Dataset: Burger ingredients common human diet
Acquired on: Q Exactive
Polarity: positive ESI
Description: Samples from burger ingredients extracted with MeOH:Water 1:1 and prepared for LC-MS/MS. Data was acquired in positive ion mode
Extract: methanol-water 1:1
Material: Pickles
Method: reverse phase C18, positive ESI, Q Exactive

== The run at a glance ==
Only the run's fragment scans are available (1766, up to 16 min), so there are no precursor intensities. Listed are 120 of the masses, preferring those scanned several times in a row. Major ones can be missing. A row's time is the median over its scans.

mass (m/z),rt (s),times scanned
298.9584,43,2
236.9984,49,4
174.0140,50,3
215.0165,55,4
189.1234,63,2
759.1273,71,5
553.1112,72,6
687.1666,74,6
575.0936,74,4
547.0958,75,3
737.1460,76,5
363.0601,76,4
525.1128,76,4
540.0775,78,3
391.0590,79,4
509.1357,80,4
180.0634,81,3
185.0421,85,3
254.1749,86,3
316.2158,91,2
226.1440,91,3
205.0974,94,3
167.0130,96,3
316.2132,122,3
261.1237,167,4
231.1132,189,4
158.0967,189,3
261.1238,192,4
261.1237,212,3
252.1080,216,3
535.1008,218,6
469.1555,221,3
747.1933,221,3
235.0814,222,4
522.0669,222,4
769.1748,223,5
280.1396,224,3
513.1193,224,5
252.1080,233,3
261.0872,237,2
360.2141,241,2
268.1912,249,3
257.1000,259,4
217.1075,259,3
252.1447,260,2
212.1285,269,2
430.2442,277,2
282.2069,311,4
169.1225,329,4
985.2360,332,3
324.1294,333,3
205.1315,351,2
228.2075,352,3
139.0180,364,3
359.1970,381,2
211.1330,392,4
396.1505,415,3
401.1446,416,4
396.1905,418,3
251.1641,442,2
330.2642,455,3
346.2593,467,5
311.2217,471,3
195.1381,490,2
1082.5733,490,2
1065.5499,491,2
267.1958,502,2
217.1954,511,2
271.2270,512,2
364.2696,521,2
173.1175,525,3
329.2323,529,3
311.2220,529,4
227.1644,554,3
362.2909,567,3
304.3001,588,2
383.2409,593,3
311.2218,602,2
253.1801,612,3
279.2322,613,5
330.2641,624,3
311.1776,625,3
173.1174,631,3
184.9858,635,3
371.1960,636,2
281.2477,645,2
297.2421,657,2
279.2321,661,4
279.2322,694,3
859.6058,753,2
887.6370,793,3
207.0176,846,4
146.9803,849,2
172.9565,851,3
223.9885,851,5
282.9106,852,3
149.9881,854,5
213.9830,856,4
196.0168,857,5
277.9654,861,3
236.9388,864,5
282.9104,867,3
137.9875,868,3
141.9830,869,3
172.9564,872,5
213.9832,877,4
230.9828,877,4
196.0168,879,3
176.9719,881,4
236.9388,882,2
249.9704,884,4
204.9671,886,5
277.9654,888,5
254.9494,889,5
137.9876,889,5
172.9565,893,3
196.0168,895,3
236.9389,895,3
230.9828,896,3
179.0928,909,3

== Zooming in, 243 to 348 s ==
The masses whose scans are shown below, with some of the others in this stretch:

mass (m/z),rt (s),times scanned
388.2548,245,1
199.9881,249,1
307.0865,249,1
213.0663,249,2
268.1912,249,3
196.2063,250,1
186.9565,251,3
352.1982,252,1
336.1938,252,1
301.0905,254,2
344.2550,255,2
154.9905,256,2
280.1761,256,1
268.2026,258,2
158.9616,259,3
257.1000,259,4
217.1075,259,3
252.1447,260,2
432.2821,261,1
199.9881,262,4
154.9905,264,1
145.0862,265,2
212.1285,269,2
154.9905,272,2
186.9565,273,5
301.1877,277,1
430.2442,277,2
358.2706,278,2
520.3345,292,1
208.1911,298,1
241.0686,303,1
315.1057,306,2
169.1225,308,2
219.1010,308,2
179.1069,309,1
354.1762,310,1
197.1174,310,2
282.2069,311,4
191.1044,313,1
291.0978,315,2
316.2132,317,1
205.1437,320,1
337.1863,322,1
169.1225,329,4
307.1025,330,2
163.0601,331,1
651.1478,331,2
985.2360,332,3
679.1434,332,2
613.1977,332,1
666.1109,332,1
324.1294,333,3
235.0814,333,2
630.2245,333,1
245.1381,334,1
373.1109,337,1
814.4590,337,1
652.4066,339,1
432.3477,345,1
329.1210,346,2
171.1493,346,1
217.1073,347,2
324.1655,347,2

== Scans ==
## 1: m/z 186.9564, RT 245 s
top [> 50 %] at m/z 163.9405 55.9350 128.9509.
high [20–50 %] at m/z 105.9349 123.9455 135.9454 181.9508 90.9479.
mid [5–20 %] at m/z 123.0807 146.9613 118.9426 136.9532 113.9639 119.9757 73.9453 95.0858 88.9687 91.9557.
Reads as inorganic or metal-containing ion. Confidence 0.80.

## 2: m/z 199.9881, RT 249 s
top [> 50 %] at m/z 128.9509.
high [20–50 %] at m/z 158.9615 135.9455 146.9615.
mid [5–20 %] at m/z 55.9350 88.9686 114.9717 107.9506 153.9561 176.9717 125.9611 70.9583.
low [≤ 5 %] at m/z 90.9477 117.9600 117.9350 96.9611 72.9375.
Reads as inorganic or metal-containing ion. Confidence 0.80.

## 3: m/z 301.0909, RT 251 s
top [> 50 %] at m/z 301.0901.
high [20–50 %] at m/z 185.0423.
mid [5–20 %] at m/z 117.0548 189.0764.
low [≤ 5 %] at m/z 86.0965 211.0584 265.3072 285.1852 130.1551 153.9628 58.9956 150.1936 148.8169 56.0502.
Low-mass fragments fit 117.0548 C5H9O3+, 86.0965 C5H12N+.

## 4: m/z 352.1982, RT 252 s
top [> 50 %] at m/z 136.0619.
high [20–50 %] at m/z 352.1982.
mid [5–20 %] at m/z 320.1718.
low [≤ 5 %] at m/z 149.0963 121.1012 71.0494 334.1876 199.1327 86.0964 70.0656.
Likely formula C16H25N5O4 ([M+H]+, ion C16H26N5O4+). Confidence 0.82.
Fragment ions: 352.1982 C16H26N5O4+ (precursor); 320.1718 C15H22N5O3+ (CH4O lost); 136.0619 C5H6N5+

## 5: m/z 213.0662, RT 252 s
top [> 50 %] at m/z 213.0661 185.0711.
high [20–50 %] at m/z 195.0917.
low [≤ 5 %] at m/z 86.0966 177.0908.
Likely formula C12H8N2O2 ([M+H]+, ion C12H9N2O2+). A better scan would help confirm this. Confidence 0.74.
Fragment ions: 213.0661 C12H9N2O2+ (precursor); 185.0711 C11H9N2O+ (CO lost)

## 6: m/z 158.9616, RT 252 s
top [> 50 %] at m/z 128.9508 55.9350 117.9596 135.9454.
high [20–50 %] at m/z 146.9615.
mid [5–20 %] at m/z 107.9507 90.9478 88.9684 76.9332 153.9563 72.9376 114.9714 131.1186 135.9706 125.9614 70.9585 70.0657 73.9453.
Reads as salt cluster ion. Confidence 0.80.

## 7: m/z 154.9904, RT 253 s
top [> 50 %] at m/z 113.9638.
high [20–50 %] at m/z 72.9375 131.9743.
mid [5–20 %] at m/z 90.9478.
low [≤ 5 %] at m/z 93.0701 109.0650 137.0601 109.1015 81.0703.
Reads as inorganic or metal-containing ion. Confidence 0.80.

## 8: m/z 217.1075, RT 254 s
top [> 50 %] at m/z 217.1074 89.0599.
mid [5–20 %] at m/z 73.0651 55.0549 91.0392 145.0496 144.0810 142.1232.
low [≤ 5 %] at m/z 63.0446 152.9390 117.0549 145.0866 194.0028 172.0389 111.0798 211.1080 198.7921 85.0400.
Precursor loses C6H10O5 to 55.0549. Candidate ion formulas, none certain: C10H17O5+ 0.69. If right, neutral C10H16O5, [M+H]+. If C10H17O5+: assigned ions: 145.0866 C7H13O3+, 145.0496 C6H9O4+, 117.0549 C5H9O3+, 91.0392 C3H7O3+, 89.0599 C4H9O2+, 73.0651 C4H9O+, 63.0446 C2H7O2+, 55.0549 C4H7+.

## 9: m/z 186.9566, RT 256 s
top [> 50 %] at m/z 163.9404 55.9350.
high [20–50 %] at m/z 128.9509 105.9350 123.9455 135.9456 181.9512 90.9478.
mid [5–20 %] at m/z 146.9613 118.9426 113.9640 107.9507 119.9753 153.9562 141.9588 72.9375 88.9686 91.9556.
Reads as inorganic or metal-containing ion. Confidence 0.80.

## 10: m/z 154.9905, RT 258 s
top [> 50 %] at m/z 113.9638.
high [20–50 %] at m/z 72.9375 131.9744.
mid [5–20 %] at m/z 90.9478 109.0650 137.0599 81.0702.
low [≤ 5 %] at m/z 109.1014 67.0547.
Reads as inorganic or metal-containing ion. Confidence 0.80.

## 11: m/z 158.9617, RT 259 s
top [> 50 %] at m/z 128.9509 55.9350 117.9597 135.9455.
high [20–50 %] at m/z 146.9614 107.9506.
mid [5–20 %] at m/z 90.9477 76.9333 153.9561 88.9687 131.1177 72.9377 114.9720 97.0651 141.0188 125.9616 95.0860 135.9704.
Reads as salt cluster ion. Confidence 0.80.

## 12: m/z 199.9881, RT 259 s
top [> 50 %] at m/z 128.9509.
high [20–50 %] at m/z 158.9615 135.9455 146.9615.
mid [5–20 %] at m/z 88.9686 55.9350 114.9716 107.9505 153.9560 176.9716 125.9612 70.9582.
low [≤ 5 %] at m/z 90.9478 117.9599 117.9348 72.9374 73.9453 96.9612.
Reads as inorganic or metal-containing ion. Confidence 0.80.

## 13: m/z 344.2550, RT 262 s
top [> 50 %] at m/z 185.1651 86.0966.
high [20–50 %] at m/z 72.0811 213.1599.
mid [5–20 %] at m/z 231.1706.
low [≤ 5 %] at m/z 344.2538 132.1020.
Likely formula C17H33N3O4 ([M+H]+, ion C17H34N3O4+). Confidence 0.99. Likely class: Polypeptides.
Fragment ions: 344.2538 C17H34N3O4+ (precursor); 231.1706 C11H23N2O3+; 213.1599 C11H21N2O2+; 185.1651 C10H21N2O+; 86.0966 C5H12N+; 72.0811 C4H10N+
Structure candidates for C17H33N3O4 [M+H]+, most likely first: Val-Ile-Ile, CCC(C)C(NC(=O)C(NC(=O)C(N)C(C)C)C(C)CC)C(=O)O (0.06); Val-Ile-Leu, CCC(C)C(NC(=O)C(N)C(C)C)C(=O)NC(CC(C)C)C(=O)O (0.04); Val-Leu-Ile, CCC(C)C(NC(=O)C(CC(C)C)NC(=O)C(N)C(C)C)C(=O)O (0.03); other (0.87)

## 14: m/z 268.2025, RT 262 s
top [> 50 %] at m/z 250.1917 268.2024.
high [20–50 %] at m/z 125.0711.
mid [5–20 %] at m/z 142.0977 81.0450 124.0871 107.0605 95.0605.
Tentatively CCCCCCCC(=O)NC(CO)Cc1cnc[nH]1 (C14H25N3O2, [M+H]+). Confidence 0.63.
Fragment ions: 268.2024 C14H26N3O2+ (precursor); 250.1917 C14H24N3O+ (H2O lost); 142.0977 C6H12N3O+; 125.0711 C6H9N2O+; 124.0871 C6H10N3+; 107.0605 C6H7N2+; 95.0605 C5H7N2+; 81.0450 C4H5N2+
Structure candidates for C14H25N3O2 [M+H]+, most likely first: CCCCCCCC(=O)NC(CO)Cc1cnc[nH]1 (0.63); other (0.37)

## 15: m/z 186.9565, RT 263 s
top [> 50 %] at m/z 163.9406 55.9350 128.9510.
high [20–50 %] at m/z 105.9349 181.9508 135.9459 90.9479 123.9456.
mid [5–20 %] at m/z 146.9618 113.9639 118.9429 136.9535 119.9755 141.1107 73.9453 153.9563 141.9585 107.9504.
Reads as inorganic or metal-containing ion. Confidence 0.80.

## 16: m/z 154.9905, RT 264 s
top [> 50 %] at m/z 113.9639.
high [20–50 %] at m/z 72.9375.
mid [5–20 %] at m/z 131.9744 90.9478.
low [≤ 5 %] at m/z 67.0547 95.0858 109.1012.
Reads as inorganic or metal-containing ion. Confidence 0.80.

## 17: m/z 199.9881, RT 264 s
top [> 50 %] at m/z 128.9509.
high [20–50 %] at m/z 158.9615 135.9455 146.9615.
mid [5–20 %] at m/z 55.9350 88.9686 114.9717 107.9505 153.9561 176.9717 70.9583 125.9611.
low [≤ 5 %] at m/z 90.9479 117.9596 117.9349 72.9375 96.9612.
Reads as inorganic or metal-containing ion. Confidence 0.80.

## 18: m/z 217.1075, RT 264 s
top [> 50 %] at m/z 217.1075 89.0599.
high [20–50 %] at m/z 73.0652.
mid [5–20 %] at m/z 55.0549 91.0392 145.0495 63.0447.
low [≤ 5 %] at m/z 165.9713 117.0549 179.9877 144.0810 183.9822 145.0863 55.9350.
Precursor loses C6H10O5 to 55.0549. Candidate ion formulas, none certain: C10H17O5+ 0.72. If right, neutral C10H16O5, [M+H]+. If C10H17O5+: fragments: 145.0495 C6H9O4+, 117.0549 C5H9O3+, 91.0392 C3H7O3+, 89.0599 C4H9O2+, 73.0652 C4H9O+, 63.0447 C2H7O2+, 55.0549 C4H7+.

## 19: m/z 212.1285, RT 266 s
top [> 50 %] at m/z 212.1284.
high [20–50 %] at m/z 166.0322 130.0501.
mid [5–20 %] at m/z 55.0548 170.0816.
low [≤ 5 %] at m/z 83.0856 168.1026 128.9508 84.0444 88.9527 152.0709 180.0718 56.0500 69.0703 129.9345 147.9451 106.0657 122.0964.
The ion is C11H18NO3+. Confidence 0.94.
Fragment ions: 212.1284 C11H18NO3+ (precursor); 170.0816 C8H12NO3+ (C3H6 lost); 168.1026 C9H14NO2+ (C2H4O lost); 152.0709 C8H10NO2+ (C3H8O lost); 130.0501 C5H8NO3+ (C6H10 lost); 122.0964 C8H12N+ (C3H6O3 lost); 106.0657 C7H8N+; 84.0444 C4H6NO+; 83.0856 C6H11+; 69.0703 C5H9+; 56.0500 C3H6N+; 55.0548 C4H7+

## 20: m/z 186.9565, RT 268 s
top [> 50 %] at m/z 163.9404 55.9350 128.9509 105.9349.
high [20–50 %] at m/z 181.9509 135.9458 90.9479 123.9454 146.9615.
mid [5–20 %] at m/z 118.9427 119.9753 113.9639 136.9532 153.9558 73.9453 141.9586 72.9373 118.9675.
Reads as inorganic or metal-containing ion. Confidence 0.80.

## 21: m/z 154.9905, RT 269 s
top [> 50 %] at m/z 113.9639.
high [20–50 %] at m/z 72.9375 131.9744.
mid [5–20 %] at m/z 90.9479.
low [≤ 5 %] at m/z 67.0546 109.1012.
Reads as inorganic or metal-containing ion. Confidence 0.80.

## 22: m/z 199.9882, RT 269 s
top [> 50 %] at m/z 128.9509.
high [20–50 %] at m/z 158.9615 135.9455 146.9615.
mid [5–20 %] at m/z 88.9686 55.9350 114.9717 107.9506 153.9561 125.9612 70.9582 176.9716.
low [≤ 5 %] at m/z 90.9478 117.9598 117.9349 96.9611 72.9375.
Reads as inorganic or metal-containing ion. Confidence 0.80.

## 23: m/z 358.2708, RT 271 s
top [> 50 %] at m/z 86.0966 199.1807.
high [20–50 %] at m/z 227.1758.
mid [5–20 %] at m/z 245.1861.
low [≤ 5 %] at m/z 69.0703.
Likely formula C18H35N3O4 ([M+H]+, ion C18H36N3O4+). Confidence 0.99.
Fragment ions: 245.1861 C12H25N2O3+; 227.1758 C12H23N2O2+; 199.1807 C11H23N2O+; 86.0966 C5H12N+
Structure candidates for C18H35N3O4 [M+H]+, most likely first: Leu-leu-leu, CC(C)CC(N)C(=O)NC(CC(C)C)C(=O)NC(CC(C)C)C(=O)O (0.15); Ile-Ile-Ile, CCC(C)C(N)C(=O)NC(C(=O)NC(C(=O)O)C(C)CC)C(C)CC (0.04); other (0.81)

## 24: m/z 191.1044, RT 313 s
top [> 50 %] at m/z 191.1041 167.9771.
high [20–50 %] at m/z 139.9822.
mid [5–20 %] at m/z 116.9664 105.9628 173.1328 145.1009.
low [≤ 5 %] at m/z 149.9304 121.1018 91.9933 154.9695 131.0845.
The ion is C10H16NaO2+. This ion alone may not settle the call. Much of the strong signal is not assigned to this ion.

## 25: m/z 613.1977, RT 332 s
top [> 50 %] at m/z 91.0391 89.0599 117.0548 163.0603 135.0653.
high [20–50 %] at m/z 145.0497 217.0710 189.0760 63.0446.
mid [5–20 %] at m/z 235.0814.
Best ion formula, uncertain: C24H37O18+. Confidence 0.80.
Fragment ions: 235.0814 C9H15O7+; 217.0710 C9H13O6+; 189.0760 C8H13O5+; 163.0603 C6H11O5+; 145.0497 C6H9O4+; 135.0653 C5H11O4+; 117.0548 C5H9O3+; 91.0391 C3H7O3+; 89.0599 C4H9O2+; 63.0446 C2H7O2+

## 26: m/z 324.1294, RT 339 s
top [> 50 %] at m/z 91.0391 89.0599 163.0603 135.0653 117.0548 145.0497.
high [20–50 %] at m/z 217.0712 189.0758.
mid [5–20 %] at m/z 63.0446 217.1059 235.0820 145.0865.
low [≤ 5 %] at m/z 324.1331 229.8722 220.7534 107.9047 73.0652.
Tentatively CC(O)C(=O)OC(C)C(=O)OC(C)C(=O)OC(C)C(=O)O (C12H18O9, [M+NH4]+). Confidence 0.61.
Fragment ions: 324.1331 C12H22NO9+ (precursor); 235.0820 C9H15O7+ (C3H7NO2 lost); 217.0712 C9H13O6+; 189.0758 C8H13O5+; 163.0603 C6H11O5+; 145.0865 C7H13O3+; 145.0497 C6H9O4+; 135.0653 C5H11O4+; 117.0548 C5H9O3+; 91.0391 C3H7O3+; 89.0599 C4H9O2+; 63.0446 C2H7O2+
Structure candidates for C12H18O9 [M+NH4]+, most likely first: CC(O)C(=O)OC(C)C(=O)OC(C)C(=O)OC(C)C(=O)O (0.61); CC(O)C(=O)OC(C)C(=O)OCCC(=O)OCCC(=O)O (0.05); CC(OC(=O)C(C)OC(C)C(=O)OC(C)C(=O)O)C(=O)O (0.05); other (0.29)

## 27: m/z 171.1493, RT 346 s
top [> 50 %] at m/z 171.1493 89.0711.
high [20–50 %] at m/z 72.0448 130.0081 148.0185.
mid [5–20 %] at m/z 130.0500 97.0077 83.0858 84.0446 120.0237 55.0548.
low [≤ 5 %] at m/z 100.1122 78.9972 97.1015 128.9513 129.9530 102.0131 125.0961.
Likely formula C9H18N2O ([M+H]+, ion C9H19N2O+). Confidence 0.77.
Fragment ions: 171.1493 C9H19N2O+ (precursor); 100.1122 C6H14N+ (C3H5NO lost); 97.1015 C7H13+ (C2H6N2O lost); 89.0711 C3H9N2O+ (C6H10 lost); 84.0446 C4H6NO+ (C5H13N lost); 83.0858 C6H11+ (C3H8N2O lost); 72.0448 C3H6NO+ (C6H13N lost); 55.0548 C4H7+
Structure candidates for C9H18N2O [M+H]+, most likely first: 3-Cyclohexyl-1,1-dimethylurea, CN(C)C(=O)NC1CCCCC1 (0.42); other (0.58)

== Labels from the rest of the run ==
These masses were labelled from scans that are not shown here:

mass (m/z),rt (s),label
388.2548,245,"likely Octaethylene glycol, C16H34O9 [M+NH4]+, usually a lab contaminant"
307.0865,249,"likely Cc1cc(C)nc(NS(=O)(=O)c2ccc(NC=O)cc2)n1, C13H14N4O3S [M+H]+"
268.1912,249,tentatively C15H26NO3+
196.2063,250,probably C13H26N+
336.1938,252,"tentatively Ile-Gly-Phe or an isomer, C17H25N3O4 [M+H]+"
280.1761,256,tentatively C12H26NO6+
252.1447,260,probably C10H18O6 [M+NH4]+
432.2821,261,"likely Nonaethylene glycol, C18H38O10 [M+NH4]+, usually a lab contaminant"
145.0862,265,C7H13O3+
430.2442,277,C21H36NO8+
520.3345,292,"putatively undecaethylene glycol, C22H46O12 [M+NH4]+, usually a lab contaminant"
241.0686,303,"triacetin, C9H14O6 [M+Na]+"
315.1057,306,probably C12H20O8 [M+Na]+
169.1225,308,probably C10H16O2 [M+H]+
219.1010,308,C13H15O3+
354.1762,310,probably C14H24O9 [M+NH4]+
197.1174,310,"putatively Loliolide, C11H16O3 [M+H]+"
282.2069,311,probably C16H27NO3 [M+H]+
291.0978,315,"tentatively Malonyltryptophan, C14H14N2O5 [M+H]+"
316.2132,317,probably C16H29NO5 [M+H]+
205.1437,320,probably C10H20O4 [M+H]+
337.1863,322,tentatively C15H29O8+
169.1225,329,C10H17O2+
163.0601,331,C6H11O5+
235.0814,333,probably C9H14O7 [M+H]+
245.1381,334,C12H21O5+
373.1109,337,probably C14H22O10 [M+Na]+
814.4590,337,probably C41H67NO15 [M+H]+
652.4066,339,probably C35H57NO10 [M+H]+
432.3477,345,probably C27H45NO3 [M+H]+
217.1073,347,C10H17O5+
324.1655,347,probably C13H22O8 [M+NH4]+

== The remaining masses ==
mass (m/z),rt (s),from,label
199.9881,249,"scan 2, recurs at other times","probably an inorganic or metal-containing ion (perhaps background, or a peak's tail)"
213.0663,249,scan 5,probably C12H8N2O2 [M+H]+
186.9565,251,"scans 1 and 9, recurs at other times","probably an inorganic or metal-containing ion (perhaps background, or a peak's tail)"
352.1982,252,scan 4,probably C16H25N5O4 [M+H]+
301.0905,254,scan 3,not assigned
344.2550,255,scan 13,probably C17H33N3O4 [M+H]+
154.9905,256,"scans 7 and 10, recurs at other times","probably an inorganic or metal-containing ion (perhaps background, or a peak's tail)"
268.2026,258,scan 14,"tentatively CCCCCCCC(=O)NC(CO)Cc1cnc[nH]1, C14H25N3O2 [M+H]+"
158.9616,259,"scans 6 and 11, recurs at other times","probably a salt cluster ion (perhaps background, or a peak's tail)"
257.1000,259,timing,probably [M+Na]+ of the molecule that gives 252.1447 (C10H18O6)
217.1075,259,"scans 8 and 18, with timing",probably [M+H-H2O]+ of the molecule that gives 252.1447 (C10H18O6)
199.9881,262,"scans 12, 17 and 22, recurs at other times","probably an inorganic or metal-containing ion (perhaps background, or a peak's tail)"
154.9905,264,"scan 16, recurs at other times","probably an inorganic or metal-containing ion (perhaps background, or a peak's tail)"
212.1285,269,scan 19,C11H18NO3+
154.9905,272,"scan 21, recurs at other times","probably an inorganic or metal-containing ion (perhaps background, or a peak's tail)"
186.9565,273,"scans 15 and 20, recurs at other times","probably an inorganic or metal-containing ion (perhaps background, or a peak's tail)"
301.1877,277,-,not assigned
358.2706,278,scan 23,probably C18H35N3O4 [M+H]+
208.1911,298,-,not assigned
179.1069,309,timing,probably [M+H-H2O]+ of the molecule that gives 197.1174 (putatively Loliolide)
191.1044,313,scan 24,probably C10H16NaO2+ (the spectrum may be mixed)
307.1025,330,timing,probably [M+H]+ of the molecule that gives 324.1294 (tentatively CC(O)C(=O)OC(C)C(=O)OC(C)C(=O)OC(C)C(=O)O)
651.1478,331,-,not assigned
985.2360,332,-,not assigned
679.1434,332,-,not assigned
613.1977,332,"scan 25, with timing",probably [2M+H]+ of the molecule that gives 324.1294 (tentatively CC(O)C(=O)OC(C)C(=O)OC(C)C(=O)OC(C)C(=O)O)
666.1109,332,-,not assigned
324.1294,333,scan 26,"tentatively CC(O)C(=O)OC(C)C(=O)OC(C)C(=O)OC(C)C(=O)O, C12H18O9 [M+NH4]+"
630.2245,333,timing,probably [2M+NH4]+ of the molecule that gives 324.1294 (tentatively CC(O)C(=O)OC(C)C(=O)OC(C)C(=O)OC(C)C(=O)O)
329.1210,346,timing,probably [M+Na]+ of the molecule that gives 324.1655 (C13H22O8)
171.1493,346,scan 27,probably C9H18N2O [M+H]+

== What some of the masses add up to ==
- At 260 s, 3 masses probably come from one molecule, C10H18O6: 252.1447 [M+NH4]+, 257.1000 [M+Na]+ and 217.1075 [M+H-H2O]+.
- At 310 s, 2 masses probably come from one molecule, putatively Loliolide (C11H16O3): 197.1174 [M+H]+ and 179.1069 [M+H-H2O]+.
- At 333 s, 4 masses probably come from one molecule, tentatively CC(O)C(=O)OC(C)C(=O)OC(C)C(=O)OC(C)C(=O)O (C12H18O9): 324.1294 [M+NH4]+, 307.1025 [M+H]+, 613.1977 [2M+H]+ and 630.2245 [2M+NH4]+.
- At 347 s, 2 masses probably come from one molecule, C13H22O8: 324.1655 [M+NH4]+ and 329.1210 [M+Na]+.